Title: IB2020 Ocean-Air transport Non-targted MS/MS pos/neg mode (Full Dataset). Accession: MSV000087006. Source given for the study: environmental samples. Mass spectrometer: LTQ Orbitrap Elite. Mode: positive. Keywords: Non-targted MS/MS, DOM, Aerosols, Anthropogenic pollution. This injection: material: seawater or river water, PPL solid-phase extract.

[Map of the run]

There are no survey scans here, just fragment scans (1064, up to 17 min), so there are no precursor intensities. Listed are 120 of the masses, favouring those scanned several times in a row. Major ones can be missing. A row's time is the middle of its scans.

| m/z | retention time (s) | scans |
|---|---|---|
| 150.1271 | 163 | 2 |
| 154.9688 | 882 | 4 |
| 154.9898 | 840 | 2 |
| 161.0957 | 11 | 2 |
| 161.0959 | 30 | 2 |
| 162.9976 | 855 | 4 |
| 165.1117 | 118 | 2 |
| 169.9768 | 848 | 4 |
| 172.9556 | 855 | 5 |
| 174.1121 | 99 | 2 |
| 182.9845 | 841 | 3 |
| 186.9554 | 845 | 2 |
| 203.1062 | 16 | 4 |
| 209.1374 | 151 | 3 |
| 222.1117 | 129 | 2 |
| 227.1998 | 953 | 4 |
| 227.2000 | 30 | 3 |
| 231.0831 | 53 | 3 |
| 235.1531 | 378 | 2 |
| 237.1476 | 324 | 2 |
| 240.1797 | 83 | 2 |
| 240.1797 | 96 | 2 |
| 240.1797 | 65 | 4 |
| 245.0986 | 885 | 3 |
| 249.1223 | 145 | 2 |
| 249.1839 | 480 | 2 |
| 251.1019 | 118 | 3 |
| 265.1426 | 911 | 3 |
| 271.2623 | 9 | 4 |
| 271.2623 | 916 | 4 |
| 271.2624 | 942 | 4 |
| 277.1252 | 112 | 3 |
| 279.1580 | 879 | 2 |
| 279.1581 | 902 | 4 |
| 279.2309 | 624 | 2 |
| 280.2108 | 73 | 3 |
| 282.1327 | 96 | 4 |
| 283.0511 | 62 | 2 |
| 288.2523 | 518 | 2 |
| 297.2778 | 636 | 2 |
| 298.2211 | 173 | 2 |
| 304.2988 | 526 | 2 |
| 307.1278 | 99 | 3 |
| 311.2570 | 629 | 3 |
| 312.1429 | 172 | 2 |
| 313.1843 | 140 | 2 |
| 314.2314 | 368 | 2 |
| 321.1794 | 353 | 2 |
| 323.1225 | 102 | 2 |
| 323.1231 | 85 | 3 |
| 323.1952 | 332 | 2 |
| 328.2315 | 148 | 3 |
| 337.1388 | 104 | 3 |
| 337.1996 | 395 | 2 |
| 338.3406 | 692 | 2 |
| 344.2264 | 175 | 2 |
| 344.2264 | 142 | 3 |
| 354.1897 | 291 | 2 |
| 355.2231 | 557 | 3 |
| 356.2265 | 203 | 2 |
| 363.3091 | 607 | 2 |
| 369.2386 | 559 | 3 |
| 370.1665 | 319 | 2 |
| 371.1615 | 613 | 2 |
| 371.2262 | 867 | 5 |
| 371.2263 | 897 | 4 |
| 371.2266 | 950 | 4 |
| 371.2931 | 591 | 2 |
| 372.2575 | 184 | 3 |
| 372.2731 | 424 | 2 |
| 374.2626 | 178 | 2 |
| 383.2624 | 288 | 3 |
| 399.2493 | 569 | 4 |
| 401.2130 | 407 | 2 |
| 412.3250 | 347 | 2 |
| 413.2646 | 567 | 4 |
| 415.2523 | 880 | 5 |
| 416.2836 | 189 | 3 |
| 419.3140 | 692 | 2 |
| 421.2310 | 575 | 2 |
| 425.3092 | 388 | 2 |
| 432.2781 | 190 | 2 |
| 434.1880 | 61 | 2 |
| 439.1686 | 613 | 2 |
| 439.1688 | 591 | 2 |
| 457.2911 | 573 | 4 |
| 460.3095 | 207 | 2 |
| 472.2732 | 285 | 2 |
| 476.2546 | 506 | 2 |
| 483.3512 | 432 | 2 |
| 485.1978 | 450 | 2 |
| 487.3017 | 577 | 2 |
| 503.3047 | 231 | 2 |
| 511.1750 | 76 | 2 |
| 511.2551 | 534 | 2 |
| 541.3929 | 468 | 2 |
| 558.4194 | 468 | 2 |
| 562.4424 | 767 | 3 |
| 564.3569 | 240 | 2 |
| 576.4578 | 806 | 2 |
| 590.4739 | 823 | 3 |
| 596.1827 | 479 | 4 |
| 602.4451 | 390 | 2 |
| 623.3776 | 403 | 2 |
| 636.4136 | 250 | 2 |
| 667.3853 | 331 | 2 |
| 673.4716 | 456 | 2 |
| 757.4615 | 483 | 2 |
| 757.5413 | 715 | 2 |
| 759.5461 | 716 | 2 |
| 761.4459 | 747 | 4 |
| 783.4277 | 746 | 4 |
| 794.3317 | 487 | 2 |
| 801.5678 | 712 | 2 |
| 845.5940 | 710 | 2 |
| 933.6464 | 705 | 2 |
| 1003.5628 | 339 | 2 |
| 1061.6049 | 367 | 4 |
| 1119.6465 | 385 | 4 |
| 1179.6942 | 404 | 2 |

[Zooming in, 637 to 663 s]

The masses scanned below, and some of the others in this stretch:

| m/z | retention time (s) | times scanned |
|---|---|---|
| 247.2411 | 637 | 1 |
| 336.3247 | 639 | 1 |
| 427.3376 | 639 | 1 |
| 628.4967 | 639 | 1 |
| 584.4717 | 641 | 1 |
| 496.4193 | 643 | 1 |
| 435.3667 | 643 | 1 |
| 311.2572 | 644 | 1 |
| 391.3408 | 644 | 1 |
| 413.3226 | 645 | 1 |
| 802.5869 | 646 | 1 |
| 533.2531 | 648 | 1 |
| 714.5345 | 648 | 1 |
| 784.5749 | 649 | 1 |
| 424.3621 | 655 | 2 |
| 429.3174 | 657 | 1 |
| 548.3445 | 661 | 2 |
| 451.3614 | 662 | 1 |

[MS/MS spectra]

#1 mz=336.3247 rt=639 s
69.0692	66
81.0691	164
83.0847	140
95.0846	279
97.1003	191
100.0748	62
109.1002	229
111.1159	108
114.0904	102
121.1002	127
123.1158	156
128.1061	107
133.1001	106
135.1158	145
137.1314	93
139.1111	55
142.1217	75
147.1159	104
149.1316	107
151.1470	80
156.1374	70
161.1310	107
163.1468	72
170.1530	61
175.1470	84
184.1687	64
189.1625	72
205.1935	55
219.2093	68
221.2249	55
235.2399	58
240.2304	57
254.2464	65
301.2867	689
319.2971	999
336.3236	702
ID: Tentatively the lipid FA 22:2 amide (C22H41NO, [M+H]+).
Peak assignments: m/z 336.3236 C22H42NO+ (precursor); m/z 319.2971 C22H39O+ (loss of NH3); m/z 301.2867 C22H37+ (loss of H2O + NH3); m/z 254.2464 C16H32NO+ (loss of C6H10); m/z 240.2304 C15H30NO+ (loss of C7H12); m/z 235.2399 C17H31+; m/z 221.2249 C16H29+; m/z 219.2093 C16H27+; m/z 205.1935 C15H25+; m/z 184.1687 C11H22NO+; m/z 175.1470 C13H19+; m/z 170.1530 C10H20NO+; m/z 163.1468 C12H19+; m/z 161.1310 C12H17+; m/z 156.1374 C9H18NO+; m/z 151.1470 C11H19+; m/z 149.1316 C11H17+; m/z 147.1159 C11H15+; m/z 142.1217 C8H16NO+; m/z 139.1111 C9H15O+; m/z 137.1314 C10H17+; m/z 135.1158 C10H15+; m/z 133.1001 C10H13+; m/z 128.1061 C7H14NO+; m/z 123.1158 C9H15+; m/z 121.1002 C9H13+; m/z 114.0904 C6H12NO+; m/z 111.1159 C8H15+; m/z 109.1002 C8H13+; m/z 100.0748 C5H10NO+; m/z 97.1003 C7H13+; m/z 95.0846 C7H11+; m/z 83.0847 C6H11+; m/z 81.0691 C6H9+; m/z 69.0692 C5H9+

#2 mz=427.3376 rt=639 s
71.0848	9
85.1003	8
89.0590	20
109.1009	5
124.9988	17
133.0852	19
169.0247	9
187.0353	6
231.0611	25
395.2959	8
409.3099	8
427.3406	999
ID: Tentative formulas, best first: C23H48NaO5+ 0.15. Low-mass fragments fit 133.0852 C6H13O3+, 89.0590 C4H9O2+, 85.1003 C6H13+, 71.0848 C5H11+. Often a marker: 133.0852 (polyethylene glycol unit), 89.0590 (polyethylene glycol unit); isomers are possible.

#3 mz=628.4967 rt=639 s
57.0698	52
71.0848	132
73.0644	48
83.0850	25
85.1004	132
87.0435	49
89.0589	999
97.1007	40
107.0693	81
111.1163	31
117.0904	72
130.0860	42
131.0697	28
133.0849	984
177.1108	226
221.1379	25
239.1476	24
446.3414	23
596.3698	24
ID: Ion C32H70NO10+, likely [M+NH4]+ of C32H66O10; structure open. Likely class: Organooxygen compounds.
Peak assignments: m/z 177.1108 C8H17O4+; m/z 133.0849 C6H13O3+; m/z 117.0904 C6H13O2+; m/z 107.0693 C4H11O3+; m/z 89.0589 C4H9O2+; m/z 87.0435 C4H7O2+; m/z 85.1004 C6H13+; m/z 73.0644 C4H9O+; m/z 71.0848 C5H11+; m/z 57.0698 C4H9+

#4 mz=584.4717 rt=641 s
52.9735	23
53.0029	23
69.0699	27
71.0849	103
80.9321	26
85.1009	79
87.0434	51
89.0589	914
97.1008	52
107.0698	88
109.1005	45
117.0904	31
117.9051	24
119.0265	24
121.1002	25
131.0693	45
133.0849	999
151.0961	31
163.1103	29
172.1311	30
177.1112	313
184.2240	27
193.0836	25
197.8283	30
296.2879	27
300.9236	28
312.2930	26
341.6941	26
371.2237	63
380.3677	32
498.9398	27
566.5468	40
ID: Tentatively CCCCCCCCCCCCCCOCCOCCOCCOCCOCCOCCOCCOCCO or a related isomer (C30H62O9, [M+NH4]+). Likely class: Organooxygen compounds.
Peak assignments: m/z 371.2237 C16H35O9+; m/z 177.1112 C8H17O4+; m/z 133.0849 C6H13O3+; m/z 131.0693 C6H11O3+; m/z 109.1005 C8H13+; m/z 107.0698 C4H11O3+; m/z 97.1008 C7H13+; m/z 89.0589 C4H9O2+; m/z 87.0434 C4H7O2+; m/z 85.1009 C6H13+; m/z 71.0849 C5H11+

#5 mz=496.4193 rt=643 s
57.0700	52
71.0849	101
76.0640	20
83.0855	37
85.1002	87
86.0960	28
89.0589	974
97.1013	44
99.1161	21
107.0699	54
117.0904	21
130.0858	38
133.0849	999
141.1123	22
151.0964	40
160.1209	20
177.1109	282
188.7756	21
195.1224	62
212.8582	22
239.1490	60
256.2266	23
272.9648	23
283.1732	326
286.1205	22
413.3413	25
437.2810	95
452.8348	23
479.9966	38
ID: Ion C26H58NO7+, likely [M+NH4]+ of C26H54O7; structure open.
Peak assignments: m/z 283.1732 C12H27O7+; m/z 107.0699 C4H11O3+; m/z 97.1013 C7H13+; m/z 85.1002 C6H13+; m/z 71.0849 C5H11+; m/z 57.0700 C4H9+

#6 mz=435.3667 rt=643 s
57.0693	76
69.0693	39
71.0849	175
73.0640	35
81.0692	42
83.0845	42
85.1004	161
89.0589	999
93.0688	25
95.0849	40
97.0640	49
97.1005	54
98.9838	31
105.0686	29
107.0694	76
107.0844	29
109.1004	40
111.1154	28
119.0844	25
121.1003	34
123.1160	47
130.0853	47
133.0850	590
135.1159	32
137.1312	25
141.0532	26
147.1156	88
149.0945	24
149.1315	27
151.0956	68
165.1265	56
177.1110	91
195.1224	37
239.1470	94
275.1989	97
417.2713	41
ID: Tentatively CCCCCCCCCCCCCCOCCOCCOCCOCCOCCO or a related isomer (C24H50O6, [M+H]+). Likely class: Organooxygen compounds.
Peak assignments: m/z 239.1470 C10H23O6+; m/z 165.1265 C11H17O+; m/z 151.0956 C6H15O4+; m/z 147.1156 C11H15+; m/z 123.1160 C9H15+; m/z 107.0694 C4H11O3+; m/z 97.1005 C7H13+; m/z 97.0640 C6H9O+; m/z 85.1004 C6H13+; m/z 83.0845 C6H11+; m/z 81.0692 C6H9+; m/z 71.0849 C5H11+; m/z 57.0693 C4H9+

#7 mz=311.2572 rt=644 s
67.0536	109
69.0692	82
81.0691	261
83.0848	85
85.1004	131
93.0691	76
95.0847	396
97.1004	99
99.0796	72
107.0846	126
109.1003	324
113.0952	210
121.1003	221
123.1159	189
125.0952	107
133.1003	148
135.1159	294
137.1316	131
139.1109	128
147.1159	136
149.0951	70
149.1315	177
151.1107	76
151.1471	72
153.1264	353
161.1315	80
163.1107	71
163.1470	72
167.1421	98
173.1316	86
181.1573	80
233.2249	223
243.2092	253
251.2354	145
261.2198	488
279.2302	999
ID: Tentatively the lipid FA 18:2;O methyl ester (C19H34O3, [M+H]+).
Peak assignments: m/z 279.2302 C18H31O2+ (loss of CH4O); m/z 261.2198 C18H29O+; m/z 251.2354 C17H31O+ (loss of C2H4O2); m/z 243.2092 C18H27+; m/z 233.2249 C17H29+ (loss of C2H6O3); m/z 181.1573 C12H21O+; m/z 167.1421 C11H19O+; m/z 163.1470 C12H19+; m/z 163.1107 C11H15O+; m/z 161.1315 C12H17+; m/z 153.1264 C10H17O+; m/z 151.1471 C11H19+; m/z 151.1107 C10H15O+; m/z 149.1315 C11H17+; m/z 149.0951 C10H13O+; m/z 147.1159 C11H15+; m/z 139.1109 C9H15O+; m/z 137.1316 C10H17+; m/z 135.1159 C10H15+; m/z 133.1003 C10H13+; m/z 125.0952 C8H13O+; m/z 123.1159 C9H15+; m/z 121.1003 C9H13+; m/z 113.0952 C7H13O+; m/z 109.1003 C8H13+; m/z 107.0846 C8H11+; m/z 99.0796 C6H11O+; m/z 97.1004 C7H13+; m/z 95.0847 C7H11+; m/z 93.0691 C7H9+; m/z 85.1004 C6H13+; m/z 83.0848 C6H11+; m/z 81.0691 C6H9+; m/z 69.0692 C5H9+; m/z 67.0536 C5H7+

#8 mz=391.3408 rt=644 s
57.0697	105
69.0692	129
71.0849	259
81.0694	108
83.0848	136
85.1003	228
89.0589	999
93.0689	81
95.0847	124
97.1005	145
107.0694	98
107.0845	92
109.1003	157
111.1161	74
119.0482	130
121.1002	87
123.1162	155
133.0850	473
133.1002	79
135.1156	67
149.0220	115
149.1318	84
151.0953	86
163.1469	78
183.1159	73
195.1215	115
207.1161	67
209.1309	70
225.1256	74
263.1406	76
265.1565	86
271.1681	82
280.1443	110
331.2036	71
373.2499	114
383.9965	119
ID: Ion C22H47O5+, likely [M+H]+ of C22H46O5; structure open. A better scan would help confirm this.
Peak assignments: m/z 195.1215 C8H19O5+; m/z 163.1469 C12H19+; m/z 151.0953 C6H15O4+; m/z 149.1318 C11H17+; m/z 135.1156 C10H15+; m/z 133.1002 C10H13+; m/z 123.1162 C9H15+; m/z 121.1002 C9H13+; m/z 111.1161 C8H15+; m/z 109.1003 C8H13+; m/z 107.0845 C8H11+; m/z 107.0694 C4H11O3+; m/z 97.1005 C7H13+; m/z 95.0847 C7H11+; m/z 93.0689 C7H9+; m/z 85.1003 C6H13+; m/z 83.0848 C6H11+; m/z 81.0694 C6H9+; m/z 71.0849 C5H11+; m/z 69.0692 C5H9+; m/z 57.0697 C4H9+
Chance of each structure for C22H46O5 [M+H]+: 2-[2-[2-(2-tetradecoxyethoxy)ethoxy]ethoxy]ethanol, CCCCCCCCCCCCCCOCCOCCOCCOCCO (0.35); none of these (0.65)

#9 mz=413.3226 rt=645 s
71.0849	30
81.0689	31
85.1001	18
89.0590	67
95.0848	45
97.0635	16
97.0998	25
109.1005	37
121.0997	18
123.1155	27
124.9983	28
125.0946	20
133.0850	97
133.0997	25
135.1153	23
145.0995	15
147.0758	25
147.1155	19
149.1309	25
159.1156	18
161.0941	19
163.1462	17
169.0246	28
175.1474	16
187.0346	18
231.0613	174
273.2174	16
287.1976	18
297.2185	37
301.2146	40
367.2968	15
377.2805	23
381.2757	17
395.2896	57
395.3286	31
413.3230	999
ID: Elutes with scan 8, and together they fit one molecule, C22H46O5, as [M+H]+ there and [M+Na]+ here. Going by this scan only: Low-mass fragments fit 159.1156 C12H15+, 149.1309 C11H17+, 147.1155 C11H15+, 135.1153 C10H15+, 133.0997 C10H13+, 133.0850 C6H13O3+, 123.1155 C9H15+, 109.1005 C8H13+, 95.0848 C7H11+, 89.0590 C4H9O2+, 85.1001 C6H13+, 81.0689 C6H9+, 71.0849 C5H11+. Often a marker: 133.0850 (polyethylene glycol unit), 89.0590 (polyethylene glycol unit); isomers are possible.

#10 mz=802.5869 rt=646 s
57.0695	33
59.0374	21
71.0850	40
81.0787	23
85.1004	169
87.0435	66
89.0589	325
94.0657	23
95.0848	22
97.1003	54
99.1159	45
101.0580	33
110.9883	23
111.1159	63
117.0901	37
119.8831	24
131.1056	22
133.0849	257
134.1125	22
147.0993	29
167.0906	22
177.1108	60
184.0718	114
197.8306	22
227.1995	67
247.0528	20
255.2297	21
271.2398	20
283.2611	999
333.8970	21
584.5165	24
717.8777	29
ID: Ion C40H84NO14+, likely [M+NH4]+ of C40H80O14; structure open.
Peak assignments: m/z 283.2611 C18H35O2+; m/z 227.1995 C14H27O2+; m/z 177.1108 C8H17O4+; m/z 133.0849 C6H13O3+; m/z 111.1159 C8H15+; m/z 99.1159 C7H15+; m/z 97.1003 C7H13+; m/z 89.0589 C4H9O2+; m/z 87.0435 C4H7O2+; m/z 85.1004 C6H13+; m/z 71.0850 C5H11+
Chance of each structure for C40H80O14 [M+NH4]+: CCCCCCCCCCCCCCCC(=O)OCCOCCOCCOCCOCCOCCOCCOCCOCCOCCOCCOCCO (0.43); CCCCCCCCC(CCCCCC)C(=O)OCCOCCOCCOCCOCCOCCOCCOCCOCCOCCOCCOCCO (0.04); none of these (0.53)

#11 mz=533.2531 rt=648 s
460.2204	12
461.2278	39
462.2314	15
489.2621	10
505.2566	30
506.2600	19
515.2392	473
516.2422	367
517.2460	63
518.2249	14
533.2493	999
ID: Best ion formula, uncertain: C33H33N4O3+.
Peak assignments: m/z 533.2493 C33H33N4O3+ (precursor); m/z 515.2392 C33H31N4O2+ (loss of H2O); m/z 505.2566 C32H33N4O2+ (loss of CO)
Chance of each structure for C33H32N4O3 [M+H]+: C=CC1=C(C)C2=NC1=CC1=NC(=CC3=C(C)C4=C(O)C5(O)C(=O)CCC6C(=C5C4=N3)NC(=C2)C6C)C(CC)=C1C (0.15); none of these (0.85)

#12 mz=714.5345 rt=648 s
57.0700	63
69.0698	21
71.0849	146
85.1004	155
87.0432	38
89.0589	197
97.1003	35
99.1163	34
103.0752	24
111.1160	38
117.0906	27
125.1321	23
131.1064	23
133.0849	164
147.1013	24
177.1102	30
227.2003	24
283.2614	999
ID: Tentatively CCCCCCCCCCCCCCCC(=O)OCCOCCOCCOCCOCCOCCOCCOCCOCCOCCO or a related isomer (C36H72O12, [M+NH4]+). Likely class: Fatty Acyls.
Peak assignments: m/z 283.2614 C18H35O2+; m/z 133.0849 C6H13O3+; m/z 89.0589 C4H9O2+; m/z 85.1004 C6H13+; m/z 71.0849 C5H11+; m/z 57.0700 C4H9+

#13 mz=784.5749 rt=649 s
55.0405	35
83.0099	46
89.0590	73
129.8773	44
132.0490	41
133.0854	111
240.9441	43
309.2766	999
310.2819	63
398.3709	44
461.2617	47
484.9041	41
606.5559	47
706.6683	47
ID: Ion C40H82NO13+, likely [M+NH4]+ of C40H78O13; structure open.
Peak assignments: m/z 309.2766 C20H37O2+; m/z 133.0854 C6H13O3+; m/z 89.0590 C4H9O2+
Chance of each structure for C40H78O13 [M+NH4]+: CCCCCCCCC=CCCCCCCCC(=O)OCCOCCOCCOCCOCCOCCOCCOCCOCCOCCOCCO (in silico) (0.20); none of these (0.80)

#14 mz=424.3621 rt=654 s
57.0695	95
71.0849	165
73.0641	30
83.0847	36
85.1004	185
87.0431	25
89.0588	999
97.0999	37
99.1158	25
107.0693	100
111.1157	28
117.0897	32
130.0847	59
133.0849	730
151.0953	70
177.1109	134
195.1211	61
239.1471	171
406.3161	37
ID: Tentatively Laureth-5, CCCCCCCCCCCCOCCOCCOCCOCCOCCO or a related isomer (C22H46O6, [M+NH4]+).
Peak assignments: m/z 239.1471 C10H23O6+; m/z 195.1211 C8H19O5+; m/z 151.0953 C6H15O4+; m/z 107.0693 C4H11O3+; m/z 85.1004 C6H13+; m/z 71.0849 C5H11+; m/z 57.0695 C4H9+

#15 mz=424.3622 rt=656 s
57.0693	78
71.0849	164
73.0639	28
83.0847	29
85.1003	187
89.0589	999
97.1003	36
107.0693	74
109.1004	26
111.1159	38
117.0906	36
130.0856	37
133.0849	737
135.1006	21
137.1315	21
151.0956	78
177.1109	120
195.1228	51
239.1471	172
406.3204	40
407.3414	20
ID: Tentatively Laureth-5, CCCCCCCCCCCCOCCOCCOCCOCCOCCO or a related isomer (C22H46O6, [M+NH4]+). Likely class: Organooxygen compounds.
Peak assignments: m/z 239.1471 C10H23O6+; m/z 151.0956 C6H15O4+; m/z 107.0693 C4H11O3+; m/z 85.1003 C6H13+; m/z 71.0849 C5H11+; m/z 57.0693 C4H9+

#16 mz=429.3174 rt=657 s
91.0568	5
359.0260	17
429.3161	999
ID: Elutes with scan 14, and the two masses fit one molecule, C22H46O6, as [M+NH4]+ there and [M+Na]+ here. That would make the ion C22H46NaO6+.

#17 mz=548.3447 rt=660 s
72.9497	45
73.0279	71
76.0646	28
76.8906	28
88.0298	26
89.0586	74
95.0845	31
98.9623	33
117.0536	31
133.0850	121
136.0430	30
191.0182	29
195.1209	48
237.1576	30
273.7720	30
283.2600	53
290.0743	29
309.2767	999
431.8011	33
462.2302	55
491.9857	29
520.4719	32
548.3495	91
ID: Low-mass fragments fit 133.0850 C6H13O3+, 89.0586 C4H9O2+, 73.0279 C3H5O2+.

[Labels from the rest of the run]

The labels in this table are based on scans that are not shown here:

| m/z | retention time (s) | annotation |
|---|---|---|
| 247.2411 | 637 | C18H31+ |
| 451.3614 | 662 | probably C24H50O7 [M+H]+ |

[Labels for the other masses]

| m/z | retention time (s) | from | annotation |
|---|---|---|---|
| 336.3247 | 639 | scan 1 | tentatively FA 22:2 amide, C22H41NO [M+H]+, usually a lab contaminant |
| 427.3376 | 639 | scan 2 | unknown |
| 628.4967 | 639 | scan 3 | probably C32H66O10 [M+NH4]+ |
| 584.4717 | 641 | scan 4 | tentatively CCCCCCCCCCCCCCOCCOCCOCCOCCOCCOCCOCCOCCO or an isomer, C30H62O9 [M+NH4]+, usually a lab contaminant |
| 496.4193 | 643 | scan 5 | probably C26H54O7 [M+NH4]+ |
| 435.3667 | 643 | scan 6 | tentatively CCCCCCCCCCCCCCOCCOCCOCCOCCOCCO or an isomer, C24H50O6 [M+H]+, usually a lab contaminant |
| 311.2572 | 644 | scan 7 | tentatively FA 18:2;O methyl ester, C19H34O3 [M+H]+ |
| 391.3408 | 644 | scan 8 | probably C22H46O5 [M+H]+ |
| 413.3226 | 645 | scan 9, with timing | probably [M+Na]+ of the molecule that gives 391.3408 (C22H46O5) |
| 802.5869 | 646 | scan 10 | probably C40H80O14 [M+NH4]+ |
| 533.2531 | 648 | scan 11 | tentatively C33H33N4O3+ |
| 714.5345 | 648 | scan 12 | tentatively CCCCCCCCCCCCCCCC(=O)OCCOCCOCCOCCOCCOCCOCCOCCOCCOCCO or an isomer, C36H72O12 [M+NH4]+, usually a lab contaminant |
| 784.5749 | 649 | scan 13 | probably C40H78O13 [M+NH4]+ |
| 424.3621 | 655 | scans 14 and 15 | tentatively Laureth-5 or an isomer, C22H46O6 [M+NH4]+, usually a lab contaminant |
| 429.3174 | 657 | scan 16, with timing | probably [M+Na]+ of the molecule that gives 424.3621 (tentatively Laureth-5 or an isomer), usually a lab contaminant |
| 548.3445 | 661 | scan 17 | unknown |

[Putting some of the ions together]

- At 644 s, 2 masses probably come from one molecule, C22H46O5: 391.3408 [M+H]+ and 413.3226 [M+Na]+.
- At 655 s, 2 masses probably come from one molecule, tentatively Laureth-5 or an isomer (C22H46O6), usually a lab contaminant: 424.3621 [M+NH4]+ and 429.3174 [M+Na]+.